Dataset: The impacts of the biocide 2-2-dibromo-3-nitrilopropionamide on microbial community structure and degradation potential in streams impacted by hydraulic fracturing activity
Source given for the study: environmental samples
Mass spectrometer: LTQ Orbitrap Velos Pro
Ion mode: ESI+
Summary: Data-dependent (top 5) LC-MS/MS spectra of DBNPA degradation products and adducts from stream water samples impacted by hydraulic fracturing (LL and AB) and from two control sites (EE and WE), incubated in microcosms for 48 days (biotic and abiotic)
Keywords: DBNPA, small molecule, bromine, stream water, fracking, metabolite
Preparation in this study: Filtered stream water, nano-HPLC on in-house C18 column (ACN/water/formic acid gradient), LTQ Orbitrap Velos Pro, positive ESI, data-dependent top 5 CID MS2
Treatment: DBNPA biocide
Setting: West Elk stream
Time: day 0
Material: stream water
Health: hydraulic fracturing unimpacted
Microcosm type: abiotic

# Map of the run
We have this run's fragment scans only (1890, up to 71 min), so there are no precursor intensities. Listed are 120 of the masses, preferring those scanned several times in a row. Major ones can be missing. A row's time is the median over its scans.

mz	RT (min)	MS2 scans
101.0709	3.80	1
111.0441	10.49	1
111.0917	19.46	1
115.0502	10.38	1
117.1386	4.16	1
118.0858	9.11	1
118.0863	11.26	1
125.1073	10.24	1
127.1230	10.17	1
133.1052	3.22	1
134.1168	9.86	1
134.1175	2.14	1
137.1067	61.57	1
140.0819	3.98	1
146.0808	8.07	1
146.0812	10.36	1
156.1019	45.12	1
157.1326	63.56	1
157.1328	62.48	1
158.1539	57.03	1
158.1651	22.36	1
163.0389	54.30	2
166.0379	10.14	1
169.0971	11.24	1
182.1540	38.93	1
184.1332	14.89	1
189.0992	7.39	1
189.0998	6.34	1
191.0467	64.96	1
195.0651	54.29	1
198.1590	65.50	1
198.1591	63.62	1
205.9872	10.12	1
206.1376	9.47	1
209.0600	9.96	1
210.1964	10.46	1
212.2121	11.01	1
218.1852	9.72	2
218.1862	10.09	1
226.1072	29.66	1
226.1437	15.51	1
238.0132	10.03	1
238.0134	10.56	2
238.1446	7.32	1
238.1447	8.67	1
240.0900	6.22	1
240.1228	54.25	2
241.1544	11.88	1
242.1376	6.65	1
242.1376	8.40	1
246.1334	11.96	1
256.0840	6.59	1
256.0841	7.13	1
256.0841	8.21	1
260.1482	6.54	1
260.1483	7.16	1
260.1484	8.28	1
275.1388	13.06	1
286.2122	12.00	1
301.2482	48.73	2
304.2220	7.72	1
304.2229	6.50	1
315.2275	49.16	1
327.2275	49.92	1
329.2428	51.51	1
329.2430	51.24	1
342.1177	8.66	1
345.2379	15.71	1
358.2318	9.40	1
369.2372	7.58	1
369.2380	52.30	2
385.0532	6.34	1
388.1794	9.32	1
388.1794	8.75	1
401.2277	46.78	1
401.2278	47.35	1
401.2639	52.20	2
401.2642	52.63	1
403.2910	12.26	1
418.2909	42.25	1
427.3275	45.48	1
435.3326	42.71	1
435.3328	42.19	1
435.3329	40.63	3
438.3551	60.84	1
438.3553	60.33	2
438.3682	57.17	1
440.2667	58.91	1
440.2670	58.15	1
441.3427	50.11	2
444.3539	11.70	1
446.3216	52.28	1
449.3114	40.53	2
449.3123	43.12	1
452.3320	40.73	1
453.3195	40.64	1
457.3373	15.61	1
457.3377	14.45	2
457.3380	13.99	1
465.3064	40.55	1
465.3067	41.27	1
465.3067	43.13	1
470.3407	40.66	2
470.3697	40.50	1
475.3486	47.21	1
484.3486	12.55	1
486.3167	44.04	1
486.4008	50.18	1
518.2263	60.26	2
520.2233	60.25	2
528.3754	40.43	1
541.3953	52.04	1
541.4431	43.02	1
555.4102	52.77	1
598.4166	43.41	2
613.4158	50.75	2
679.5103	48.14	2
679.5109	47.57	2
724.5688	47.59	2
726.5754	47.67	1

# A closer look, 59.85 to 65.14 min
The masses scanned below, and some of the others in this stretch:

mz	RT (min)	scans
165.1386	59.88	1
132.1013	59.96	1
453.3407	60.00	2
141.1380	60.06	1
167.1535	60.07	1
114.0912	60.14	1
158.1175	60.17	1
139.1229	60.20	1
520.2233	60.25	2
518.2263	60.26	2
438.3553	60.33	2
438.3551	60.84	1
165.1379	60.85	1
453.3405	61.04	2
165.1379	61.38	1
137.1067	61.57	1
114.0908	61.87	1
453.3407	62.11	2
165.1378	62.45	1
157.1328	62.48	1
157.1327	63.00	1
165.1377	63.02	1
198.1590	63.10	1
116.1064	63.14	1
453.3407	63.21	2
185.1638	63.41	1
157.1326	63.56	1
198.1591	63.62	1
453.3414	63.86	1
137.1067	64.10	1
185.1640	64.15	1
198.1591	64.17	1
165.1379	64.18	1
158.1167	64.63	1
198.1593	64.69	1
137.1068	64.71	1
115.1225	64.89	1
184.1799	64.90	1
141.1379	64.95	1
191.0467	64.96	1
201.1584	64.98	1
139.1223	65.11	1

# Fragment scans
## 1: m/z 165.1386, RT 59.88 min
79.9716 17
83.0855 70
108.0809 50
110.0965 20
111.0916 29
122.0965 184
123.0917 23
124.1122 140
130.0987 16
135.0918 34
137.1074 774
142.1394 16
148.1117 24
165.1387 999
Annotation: Ion C10H17N2+, likely [M+H]+ of C10H16N2; structure open. Estimated probability 0.88.
Assigned peaks:
  83.0855 C6H11+ (loss of C4H6N2)
  108.0809 C7H10N+ (loss of C3H7N)
  122.0965 C8H12N+ (loss of C2H5N)
  124.1122 C8H14N+ (loss of C2H3N)
  135.0918 C8H11N2+ (loss of C2H6)
  137.1074 C8H13N2+ (loss of C2H4)
  165.1387 C10H17N2+ precursor

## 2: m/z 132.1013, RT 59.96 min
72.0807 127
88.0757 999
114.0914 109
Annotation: Ion C6H14NO2+, likely [M+H]+ of C6H13NO2; structure open. Estimated probability 0.96.
Assigned peaks:
  72.0807 C4H10N+ (loss of C2H4O2)
  88.0757 C4H10NO+ (loss of C2H4O)
  114.0914 C6H12NO+ (loss of H2O)

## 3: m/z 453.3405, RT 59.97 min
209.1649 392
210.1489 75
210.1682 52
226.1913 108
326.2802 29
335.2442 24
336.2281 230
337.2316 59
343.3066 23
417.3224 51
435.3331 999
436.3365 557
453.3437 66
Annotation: Composition C24H45N4O4+; not identified further. Estimated probability 1.00. Class: Lactams.
Assigned peaks:
  209.1649 C12H21N2O+
  210.1489 C12H20NO2+
  226.1913 C12H24N3O+
  336.2281 C18H30N3O3+ (loss of C6H15NO)
  417.3224 C24H41N4O2+ (loss of 2 H2O)
  435.3331 C24H43N4O3+ (loss of H2O)
  453.3437 C24H45N4O4+ precursor

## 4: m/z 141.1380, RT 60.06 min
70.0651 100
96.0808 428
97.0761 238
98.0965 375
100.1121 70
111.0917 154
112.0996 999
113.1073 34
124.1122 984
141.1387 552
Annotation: Ion C8H17N2+, likely [M+H]+ of C8H16N2; structure open. Estimated probability 0.98.
Assigned peaks:
  70.0651 C4H8N+ (loss of C4H9N)
  96.0808 C6H10N+ (loss of C2H7N)
  97.0761 C5H9N2+ (loss of C3H8)
  98.0965 C6H12N+ (loss of C2H5N)
  100.1121 C6H14N+ (loss of C2H3N)
  111.0917 C6H11N2+ (loss of C2H6)
  124.1122 C8H14N+ (loss of NH3)
  141.1387 C8H17N2+ precursor

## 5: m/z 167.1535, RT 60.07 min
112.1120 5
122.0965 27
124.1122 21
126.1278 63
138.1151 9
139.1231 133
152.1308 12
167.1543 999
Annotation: Composition C10H19N2+; not identified further. Estimated probability 1.00.
Assigned peaks:
  122.0965 C8H12N+ (loss of C2H7N)
  124.1122 C8H14N+ (loss of C2H5N)
  126.1278 C8H16N+ (loss of C2H3N)
  139.1231 C8H15N2+ (loss of C2H4)
  167.1543 C10H19N2+ precursor

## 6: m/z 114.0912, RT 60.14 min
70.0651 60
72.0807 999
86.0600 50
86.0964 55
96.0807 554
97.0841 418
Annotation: Composition C6H12NO+; not identified further. Estimated probability 1.00.
Assigned peaks:
  70.0651 C4H8N+ (loss of C2H4O)
  72.0807 C4H10N+ (loss of C2H2O)
  86.0600 C4H8NO+ (loss of C2H4)
  86.0964 C5H12N+ (loss of CO)
  96.0807 C6H10N+ (loss of H2O)

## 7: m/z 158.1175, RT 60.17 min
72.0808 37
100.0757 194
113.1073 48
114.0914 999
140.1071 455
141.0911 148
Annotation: Ion C8H16NO2+, likely [M+H]+ of C8H15NO2; structure open. Estimated probability 0.88.
Assigned peaks:
  100.0757 C5H10NO+ (loss of C3H6O)
  114.0914 C6H12NO+ (loss of C2H4O)
  140.1071 C8H14NO+ (loss of H2O)
  141.0911 C8H13O2+ (loss of NH3)

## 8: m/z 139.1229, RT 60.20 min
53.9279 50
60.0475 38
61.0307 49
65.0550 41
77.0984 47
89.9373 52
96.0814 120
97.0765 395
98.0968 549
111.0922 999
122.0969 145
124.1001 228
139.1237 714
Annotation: Composition C8H15N2+; not identified further. Estimated probability 1.00.
Assigned peaks:
  96.0814 C6H10N+ (loss of C2H5N)
  97.0765 C5H9N2+ (loss of C3H6)
  98.0968 C6H12N+ (loss of C2H3N)
  111.0922 C6H11N2+ (loss of C2H4)
  122.0969 C8H12N+ (loss of NH3)
  139.1237 C8H15N2+ precursor

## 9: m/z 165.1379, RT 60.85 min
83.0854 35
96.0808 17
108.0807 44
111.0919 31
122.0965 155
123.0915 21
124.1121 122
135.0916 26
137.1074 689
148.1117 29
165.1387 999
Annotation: Best ion formula, uncertain: C10H17N2+. Estimated probability 0.54.
Chance of each structure for C10H16N2 [M+H]+:
  decanedinitrile, N#CCCCCCCCCC#N (0.09)
  C1=C(C2=NCCCC2)CCCN1 (0.08)
  other (0.83)
Assigned peaks:
  83.0854 C6H11+ (loss of C4H6N2)
  108.0807 C7H10N+ (loss of C3H7N)
  111.0919 C6H11N2+ (loss of C4H6)
  122.0965 C8H12N+ (loss of C2H5N)
  124.1121 C8H14N+ (loss of C2H3N)
  137.1074 C8H13N2+ (loss of C2H4)
  148.1117 C10H14N+ (loss of NH3)
  165.1387 C10H17N2+ precursor

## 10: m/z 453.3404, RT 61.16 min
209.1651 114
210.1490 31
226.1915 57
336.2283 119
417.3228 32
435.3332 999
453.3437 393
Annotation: [M+H]+ of C24H44N4O4; best candidate, uncertain: O=C1CCCCC(=O)NCCCCCCNC(=O)CCCCC(=O)NCCCCCCN1. Estimated probability 0.64. Class: Lactams.
Chance of each structure for C24H44N4O4 [M+H]+:
  O=C1CCCCC(=O)NCCCCCCNC(=O)CCCCC(=O)NCCCCCCN1 (0.64)
  O=C1CCCCCNC(=O)CCCCCNC(=O)CCCCCNC(=O)CCCCCN1 (0.08)
  other (0.28)
Assigned peaks:
  209.1651 C12H21N2O+
  226.1915 C12H24N3O+
  336.2283 C18H30N3O3+ (loss of C6H15NO)
  435.3332 C24H43N4O3+ (loss of H2O)
  453.3437 C24H45N4O4+ precursor

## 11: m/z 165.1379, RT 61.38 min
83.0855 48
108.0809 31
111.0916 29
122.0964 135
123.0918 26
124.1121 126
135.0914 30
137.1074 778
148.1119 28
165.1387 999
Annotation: Best ion formula, uncertain: C10H17N2+. Estimated probability 0.54.
Chance of each structure for C10H16N2 [M+H]+:
  decanedinitrile, N#CCCCCCCCCC#N (0.09)
  C1=C(C2=NCCCC2)CCCN1 (0.08)
  other (0.83)
Assigned peaks:
  83.0855 C6H11+ (loss of C4H6N2)
  108.0809 C7H10N+ (loss of C3H7N)
  122.0964 C8H12N+ (loss of C2H5N)
  124.1121 C8H14N+ (loss of C2H3N)
  137.1074 C8H13N2+ (loss of C2H4)
  165.1387 C10H17N2+ precursor

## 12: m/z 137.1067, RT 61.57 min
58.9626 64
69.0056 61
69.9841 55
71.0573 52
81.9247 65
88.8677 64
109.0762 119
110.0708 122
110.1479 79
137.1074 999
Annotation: Best ion formula, uncertain: C8H13N2+.

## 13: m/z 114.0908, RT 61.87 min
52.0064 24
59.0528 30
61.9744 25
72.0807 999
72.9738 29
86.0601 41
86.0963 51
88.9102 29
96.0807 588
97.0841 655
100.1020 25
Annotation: Ion C6H12NO+, likely [M+H]+ of C6H11NO; structure open. A better scan would help confirm this. Estimated probability 0.90.
Assigned peaks:
  72.0807 C4H10N+ (loss of C2H2O)
  86.0601 C4H8NO+ (loss of C2H4)
  86.0963 C5H12N+ (loss of CO)
  96.0807 C6H10N+ (loss of H2O)

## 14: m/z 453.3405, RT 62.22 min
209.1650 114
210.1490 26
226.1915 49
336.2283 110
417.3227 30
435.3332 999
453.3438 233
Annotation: [M+H]+ of C24H44N4O4; best candidate, uncertain: O=C1CCCCC(=O)NCCCCCCNC(=O)CCCCC(=O)NCCCCCCN1. Estimated probability 0.64. Class: Lactams.
Chance of each structure for C24H44N4O4 [M+H]+:
  O=C1CCCCC(=O)NCCCCCCNC(=O)CCCCC(=O)NCCCCCCN1 (0.64)
  O=C1CCCCCNC(=O)CCCCCNC(=O)CCCCCNC(=O)CCCCCN1 (0.08)
  other (0.28)
Assigned peaks:
  209.1650 C12H21N2O+
  226.1915 C12H24N3O+
  336.2283 C18H30N3O3+ (loss of C6H15NO)
  435.3332 C24H43N4O3+ (loss of H2O)
  453.3438 C24H45N4O4+ precursor

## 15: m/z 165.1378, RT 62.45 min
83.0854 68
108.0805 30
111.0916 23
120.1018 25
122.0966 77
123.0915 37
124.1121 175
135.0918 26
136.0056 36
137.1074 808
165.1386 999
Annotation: Best ion formula, uncertain: C10H17N2+. Estimated probability 0.54.
Chance of each structure for C10H16N2 [M+H]+:
  decanedinitrile, N#CCCCCCCCCC#N (0.09)
  C1=C(C2=NCCCC2)CCCN1 (0.08)
  other (0.83)
Assigned peaks:
  83.0854 C6H11+ (loss of C4H6N2)
  122.0966 C8H12N+ (loss of C2H5N)
  123.0915 C7H11N2+ (loss of C3H6)
  124.1121 C8H14N+ (loss of C2H3N)
  137.1074 C8H13N2+ (loss of C2H4)
  165.1386 C10H17N2+ precursor

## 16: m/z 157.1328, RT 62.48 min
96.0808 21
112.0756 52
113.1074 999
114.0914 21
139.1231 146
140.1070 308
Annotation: Ion C8H17N2O+, likely [M+H]+ of C8H16N2O; structure open. Estimated probability 0.85.
Assigned peaks:
  112.0756 C6H10NO+ (loss of C2H7N)
  113.1074 C6H13N2+ (loss of C2H4O)
  139.1231 C8H15N2+ (loss of H2O)
  140.1070 C8H14NO+ (loss of NH3)

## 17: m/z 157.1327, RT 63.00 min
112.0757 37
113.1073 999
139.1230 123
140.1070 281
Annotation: Ion C8H17N2O+, likely [M+H]+ of C8H16N2O; structure open. Estimated probability 0.85.
Assigned peaks:
  113.1073 C6H13N2+ (loss of C2H4O)
  139.1230 C8H15N2+ (loss of H2O)
  140.1070 C8H14NO+ (loss of NH3)

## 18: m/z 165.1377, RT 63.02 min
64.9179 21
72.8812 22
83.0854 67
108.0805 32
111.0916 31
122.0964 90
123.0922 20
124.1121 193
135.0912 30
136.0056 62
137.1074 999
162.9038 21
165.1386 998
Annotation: Best ion formula, uncertain: C10H17N2+. Estimated probability 0.54.
Chance of each structure for C10H16N2 [M+H]+:
  decanedinitrile, N#CCCCCCCCCC#N (0.09)
  C1=C(C2=NCCCC2)CCCN1 (0.08)
  other (0.83)
Assigned peaks:
  83.0854 C6H11+ (loss of C4H6N2)
  122.0964 C8H12N+ (loss of C2H5N)
  124.1121 C8H14N+ (loss of C2H3N)
  137.1074 C8H13N2+ (loss of C2H4)
  165.1386 C10H17N2+ precursor

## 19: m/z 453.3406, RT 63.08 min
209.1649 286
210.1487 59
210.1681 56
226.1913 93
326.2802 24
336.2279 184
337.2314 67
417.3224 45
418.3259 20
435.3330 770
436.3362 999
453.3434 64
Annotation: Composition C24H45N4O4+; not identified further. Estimated probability 1.00. Class: Lactams.
Assigned peaks:
  209.1649 C12H21N2O+
  210.1487 C12H20NO2+
  226.1913 C12H24N3O+
  336.2279 C18H30N3O3+ (loss of C6H15NO)
  417.3224 C24H41N4O2+ (loss of 2 H2O)
  435.3330 C24H43N4O3+ (loss of H2O)
  453.3434 C24H45N4O4+ precursor

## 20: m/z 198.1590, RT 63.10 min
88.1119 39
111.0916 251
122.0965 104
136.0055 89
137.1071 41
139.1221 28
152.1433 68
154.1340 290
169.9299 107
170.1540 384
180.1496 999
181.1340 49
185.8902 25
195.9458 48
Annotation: Composition C10H20N3O+; not identified further. Estimated probability 0.96.
Assigned peaks:
  111.0916 C6H11N2+ (loss of C4H9NO)
  122.0965 C8H12N+ (loss of C2H8N2O)
  137.1071 C8H13N2+ (loss of C2H7NO)
  154.1340 C8H16N3+ (loss of C2H4O)
  180.1496 C10H18N3+ (loss of H2O)
  181.1340 C10H17N2O+ (loss of NH3)

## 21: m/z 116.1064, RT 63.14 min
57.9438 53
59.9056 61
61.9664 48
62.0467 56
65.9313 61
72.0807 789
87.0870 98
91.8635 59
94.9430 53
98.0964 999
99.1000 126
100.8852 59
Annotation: Losses from the precursor: H2O to 98.0964. Ranked ion formulas (unconfirmed): C6H14NO+ 0.75. If right, neutral C6H13NO, [M+H]+. If C6H14NO+: assigned ions: 98.0964 C6H12N+, 72.0807 C4H10N+. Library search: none.

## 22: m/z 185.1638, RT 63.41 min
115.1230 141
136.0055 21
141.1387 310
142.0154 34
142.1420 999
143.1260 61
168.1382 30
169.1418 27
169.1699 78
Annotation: Composition C10H21N2O+; not identified further. Some main peaks are unassigned, so the spectrum may be mixed.

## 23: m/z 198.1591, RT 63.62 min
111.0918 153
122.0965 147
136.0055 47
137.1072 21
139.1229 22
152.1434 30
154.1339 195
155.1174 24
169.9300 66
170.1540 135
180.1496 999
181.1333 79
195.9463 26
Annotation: Composition C10H20N3O+; not identified further. Estimated probability 0.98.
Assigned peaks:
  111.0918 C6H11N2+ (loss of C4H9NO)
  122.0965 C8H12N+ (loss of C2H8N2O)
  154.1339 C8H16N3+ (loss of C2H4O)
  180.1496 C10H18N3+ (loss of H2O)
  181.1333 C10H17N2O+ (loss of NH3)

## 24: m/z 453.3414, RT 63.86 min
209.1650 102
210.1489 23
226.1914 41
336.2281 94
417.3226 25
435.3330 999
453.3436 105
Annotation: [M+H]+ of C24H44N4O4; best candidate, uncertain: O=C1CCCCC(=O)NCCCCCCNC(=O)CCCCC(=O)NCCCCCCN1. Estimated probability 0.64. Class: Lactams.
Chance of each structure for C24H44N4O4 [M+H]+:
  O=C1CCCCC(=O)NCCCCCCNC(=O)CCCCC(=O)NCCCCCCN1 (0.64)
  O=C1CCCCCNC(=O)CCCCCNC(=O)CCCCCNC(=O)CCCCCN1 (0.08)
  other (0.28)
Assigned peaks:
  209.1650 C12H21N2O+
  226.1914 C12H24N3O+
  336.2281 C18H30N3O3+ (loss of C6H15NO)
  435.3330 C24H43N4O3+ (loss of H2O)
  453.3436 C24H45N4O4+ precursor

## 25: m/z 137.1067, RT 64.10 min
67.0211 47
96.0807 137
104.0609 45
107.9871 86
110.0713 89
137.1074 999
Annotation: Best ion formula, uncertain: C8H13N2+.

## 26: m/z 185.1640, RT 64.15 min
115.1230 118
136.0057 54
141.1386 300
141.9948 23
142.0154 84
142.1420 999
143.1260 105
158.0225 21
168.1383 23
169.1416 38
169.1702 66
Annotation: Composition C10H21N2O+; not identified further. Some main peaks are unassigned, so the spectrum may be mixed.

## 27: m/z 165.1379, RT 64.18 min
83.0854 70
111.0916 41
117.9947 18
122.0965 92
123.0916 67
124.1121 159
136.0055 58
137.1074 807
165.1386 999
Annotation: Best ion formula, uncertain: C10H17N2+. Estimated probability 0.54.
Chance of each structure for C10H16N2 [M+H]+:
  decanedinitrile, N#CCCCCCCCCC#N (0.09)
  C1=C(C2=NCCCC2)CCCN1 (0.08)
  other (0.83)
Assigned peaks:
  83.0854 C6H11+ (loss of C4H6N2)
  111.0916 C6H11N2+ (loss of C4H6)
  122.0965 C8H12N+ (loss of C2H5N)
  123.0916 C7H11N2+ (loss of C3H6)
  124.1121 C8H14N+ (loss of C2H3N)
  137.1074 C8H13N2+ (loss of C2H4)
  165.1386 C10H17N2+ precursor

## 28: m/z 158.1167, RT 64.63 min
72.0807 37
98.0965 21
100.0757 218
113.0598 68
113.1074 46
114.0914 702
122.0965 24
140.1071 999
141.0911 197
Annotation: Ion C8H16NO2+, likely [M+H]+ of C8H15NO2; structure open. Estimated probability 0.88.
Assigned peaks:
  100.0757 C5H10NO+ (loss of C3H6O)
  113.0598 C6H9O2+ (loss of C2H7N)
  114.0914 C6H12NO+ (loss of C2H4O)
  140.1071 C8H14NO+ (loss of H2O)
  141.0911 C8H13O2+ (loss of NH3)

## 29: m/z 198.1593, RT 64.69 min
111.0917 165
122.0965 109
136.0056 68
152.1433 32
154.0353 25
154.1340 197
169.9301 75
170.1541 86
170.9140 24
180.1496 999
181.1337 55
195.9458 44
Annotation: Composition C10H20N3O+; not identified further. Estimated probability 0.97.
Assigned peaks:
  111.0917 C6H11N2+ (loss of C4H9NO)
  122.0965 C8H12N+ (loss of C2H8N2O)
  154.1340 C8H16N3+ (loss of C2H4O)
  180.1496 C10H18N3+ (loss of H2O)
  181.1337 C10H17N2O+ (loss of NH3)

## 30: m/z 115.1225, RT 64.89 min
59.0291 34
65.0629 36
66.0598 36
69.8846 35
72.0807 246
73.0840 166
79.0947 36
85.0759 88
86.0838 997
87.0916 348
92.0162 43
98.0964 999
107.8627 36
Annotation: Ion C6H15N2+, likely [M+H]+ of C6H14N2; structure open. Estimated probability 0.96.
Assigned peaks:
  72.0807 C4H10N+ (loss of C2H5N)
  85.0759 C4H9N2+ (loss of C2H6)
  87.0916 C4H11N2+ (loss of C2H4)
  98.0964 C6H12N+ (loss of NH3)

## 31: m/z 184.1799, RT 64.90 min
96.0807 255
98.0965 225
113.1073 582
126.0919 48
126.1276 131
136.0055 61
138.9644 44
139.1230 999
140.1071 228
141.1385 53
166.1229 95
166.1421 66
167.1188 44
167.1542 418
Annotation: Composition C10H22N3+; not identified further. Estimated probability 1.00.
Assigned peaks:
  96.0807 C6H10N+ (loss of C4H12N2)
  98.0965 C6H12N+ (loss of C4H10N2)
  113.1073 C6H13N2+ (loss of C4H9N)
  126.1276 C8H16N+ (loss of C2H6N2)
  139.1230 C8H15N2+ (loss of C2H7N)
  141.1385 C8H17N2+ (loss of C2H5N)
  167.1542 C10H19N2+ (loss of NH3)

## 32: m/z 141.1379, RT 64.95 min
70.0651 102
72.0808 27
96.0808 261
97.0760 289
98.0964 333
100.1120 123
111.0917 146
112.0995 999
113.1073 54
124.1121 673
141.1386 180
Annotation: Ion C8H17N2+, likely [M+H]+ of C8H16N2; structure open. Estimated probability 0.98.
Assigned peaks:
  70.0651 C4H8N+ (loss of C4H9N)
  96.0808 C6H10N+ (loss of C2H7N)
  97.0760 C5H9N2+ (loss of C3H8)
  98.0964 C6H12N+ (loss of C2H5N)
  100.1120 C6H14N+ (loss of C2H3N)
  111.0917 C6H11N2+ (loss of C2H6)
  113.1073 C6H13N2+ (loss of C2H4)
  124.1121 C8H14N+ (loss of NH3)
  141.1386 C8H17N2+ precursor

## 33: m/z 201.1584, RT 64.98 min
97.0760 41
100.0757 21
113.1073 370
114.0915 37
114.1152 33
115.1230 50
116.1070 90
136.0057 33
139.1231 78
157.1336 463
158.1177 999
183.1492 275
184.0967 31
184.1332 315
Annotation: Composition C10H21N2O2+; not identified further. Estimated probability 0.99.
Assigned peaks:
  97.0760 C5H9N2+ (loss of C5H12O2)
  113.1073 C6H13N2+ (loss of C4H8O2)
  115.1230 C6H15N2+ (loss of C4H6O2)
  116.1070 C6H14NO+ (loss of C4H7NO)
  139.1231 C8H15N2+ (loss of C2H6O2)
  157.1336 C8H17N2O+ (loss of C2H4O)
  158.1177 C8H16NO2+ (loss of C2H5N)
  183.1492 C10H19N2O+ (loss of H2O)
  184.1332 C10H18NO2+ (loss of NH3)

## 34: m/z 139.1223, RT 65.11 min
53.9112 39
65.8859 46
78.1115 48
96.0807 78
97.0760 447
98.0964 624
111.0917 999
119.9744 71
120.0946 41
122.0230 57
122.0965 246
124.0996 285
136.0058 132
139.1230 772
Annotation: Composition C8H15N2+; not identified further. Estimated probability 1.00.
Assigned peaks:
  96.0807 C6H10N+ (loss of C2H5N)
  97.0760 C5H9N2+ (loss of C3H6)
  98.0964 C6H12N+ (loss of C2H3N)
  111.0917 C6H11N2+ (loss of C2H4)
  122.0965 C8H12N+ (loss of NH3)
  139.1230 C8H15N2+ precursor

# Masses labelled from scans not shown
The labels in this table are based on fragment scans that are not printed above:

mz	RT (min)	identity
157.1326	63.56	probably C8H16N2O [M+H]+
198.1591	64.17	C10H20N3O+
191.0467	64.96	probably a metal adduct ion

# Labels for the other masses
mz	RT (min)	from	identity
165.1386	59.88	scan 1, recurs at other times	probably C10H16N2 [M+H]+ (perhaps background, or a peak's tail)
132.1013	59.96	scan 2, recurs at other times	probably C6H13NO2 [M+H]+ (perhaps background, or a peak's tail)
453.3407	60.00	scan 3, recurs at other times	C24H45N4O4+ (perhaps background, or a peak's tail)
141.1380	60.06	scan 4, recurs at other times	probably C8H16N2 [M+H]+ (perhaps background, or a peak's tail)
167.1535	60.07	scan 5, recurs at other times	C10H19N2+ (perhaps background, or a peak's tail)
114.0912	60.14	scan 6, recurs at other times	C6H12NO+ (perhaps background, or a peak's tail)
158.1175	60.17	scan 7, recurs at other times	probably C8H15NO2 [M+H]+ (perhaps background, or a peak's tail)
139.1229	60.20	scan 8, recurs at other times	C8H15N2+ (perhaps background, or a peak's tail)
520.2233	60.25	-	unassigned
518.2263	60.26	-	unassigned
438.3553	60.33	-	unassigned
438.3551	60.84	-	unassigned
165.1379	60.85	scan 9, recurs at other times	tentatively C10H17N2+ (perhaps background, or a peak's tail)
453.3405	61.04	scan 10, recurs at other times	tentatively O=C1CCCCC(=O)NCCCCCCNC(=O)CCCCC(=O)NCCCCCCN1, C24H44N4O4 [M+H]+, usually a lab contaminant (perhaps background, or a peak's tail)
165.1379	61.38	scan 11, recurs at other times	tentatively C10H17N2+ (perhaps background, or a peak's tail)
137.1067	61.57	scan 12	tentatively C8H13N2+
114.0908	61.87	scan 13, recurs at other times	probably C6H11NO [M+H]+ (perhaps background, or a peak's tail)
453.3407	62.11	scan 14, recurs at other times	tentatively O=C1CCCCC(=O)NCCCCCCNC(=O)CCCCC(=O)NCCCCCCN1, C24H44N4O4 [M+H]+, usually a lab contaminant (perhaps background, or a peak's tail)
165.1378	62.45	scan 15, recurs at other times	tentatively C10H17N2+ (perhaps background, or a peak's tail)
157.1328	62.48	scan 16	probably C8H16N2O [M+H]+
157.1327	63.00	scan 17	probably C8H16N2O [M+H]+
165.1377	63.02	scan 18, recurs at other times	tentatively C10H17N2+ (perhaps background, or a peak's tail)
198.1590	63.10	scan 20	C10H20N3O+
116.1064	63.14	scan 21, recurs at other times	unassigned (perhaps background, or a peak's tail)
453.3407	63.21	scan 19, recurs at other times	C24H45N4O4+ (perhaps background, or a peak's tail)
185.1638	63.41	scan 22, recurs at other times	probably C10H21N2O+ (the spectrum may be mixed) (perhaps background, or a peak's tail)
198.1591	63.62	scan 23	C10H20N3O+
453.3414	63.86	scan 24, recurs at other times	tentatively O=C1CCCCC(=O)NCCCCCCNC(=O)CCCCC(=O)NCCCCCCN1, C24H44N4O4 [M+H]+, usually a lab contaminant (perhaps background, or a peak's tail)
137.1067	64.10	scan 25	tentatively C8H13N2+
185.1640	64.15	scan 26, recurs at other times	probably C10H21N2O+ (the spectrum may be mixed) (perhaps background, or a peak's tail)
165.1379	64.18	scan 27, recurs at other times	tentatively C10H17N2+ (perhaps background, or a peak's tail)
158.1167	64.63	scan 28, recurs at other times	probably C8H15NO2 [M+H]+ (perhaps background, or a peak's tail)
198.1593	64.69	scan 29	C10H20N3O+
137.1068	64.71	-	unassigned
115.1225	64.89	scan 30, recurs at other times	probably C6H14N2 [M+H]+ (perhaps background, or a peak's tail)
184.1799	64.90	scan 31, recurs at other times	C10H22N3+ (perhaps background, or a peak's tail)
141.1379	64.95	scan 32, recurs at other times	probably C8H16N2 [M+H]+ (perhaps background, or a peak's tail)
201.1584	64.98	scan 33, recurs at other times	C10H21N2O2+ (perhaps background, or a peak's tail)
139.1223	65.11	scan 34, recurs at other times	C8H15N2+ (perhaps background, or a peak's tail)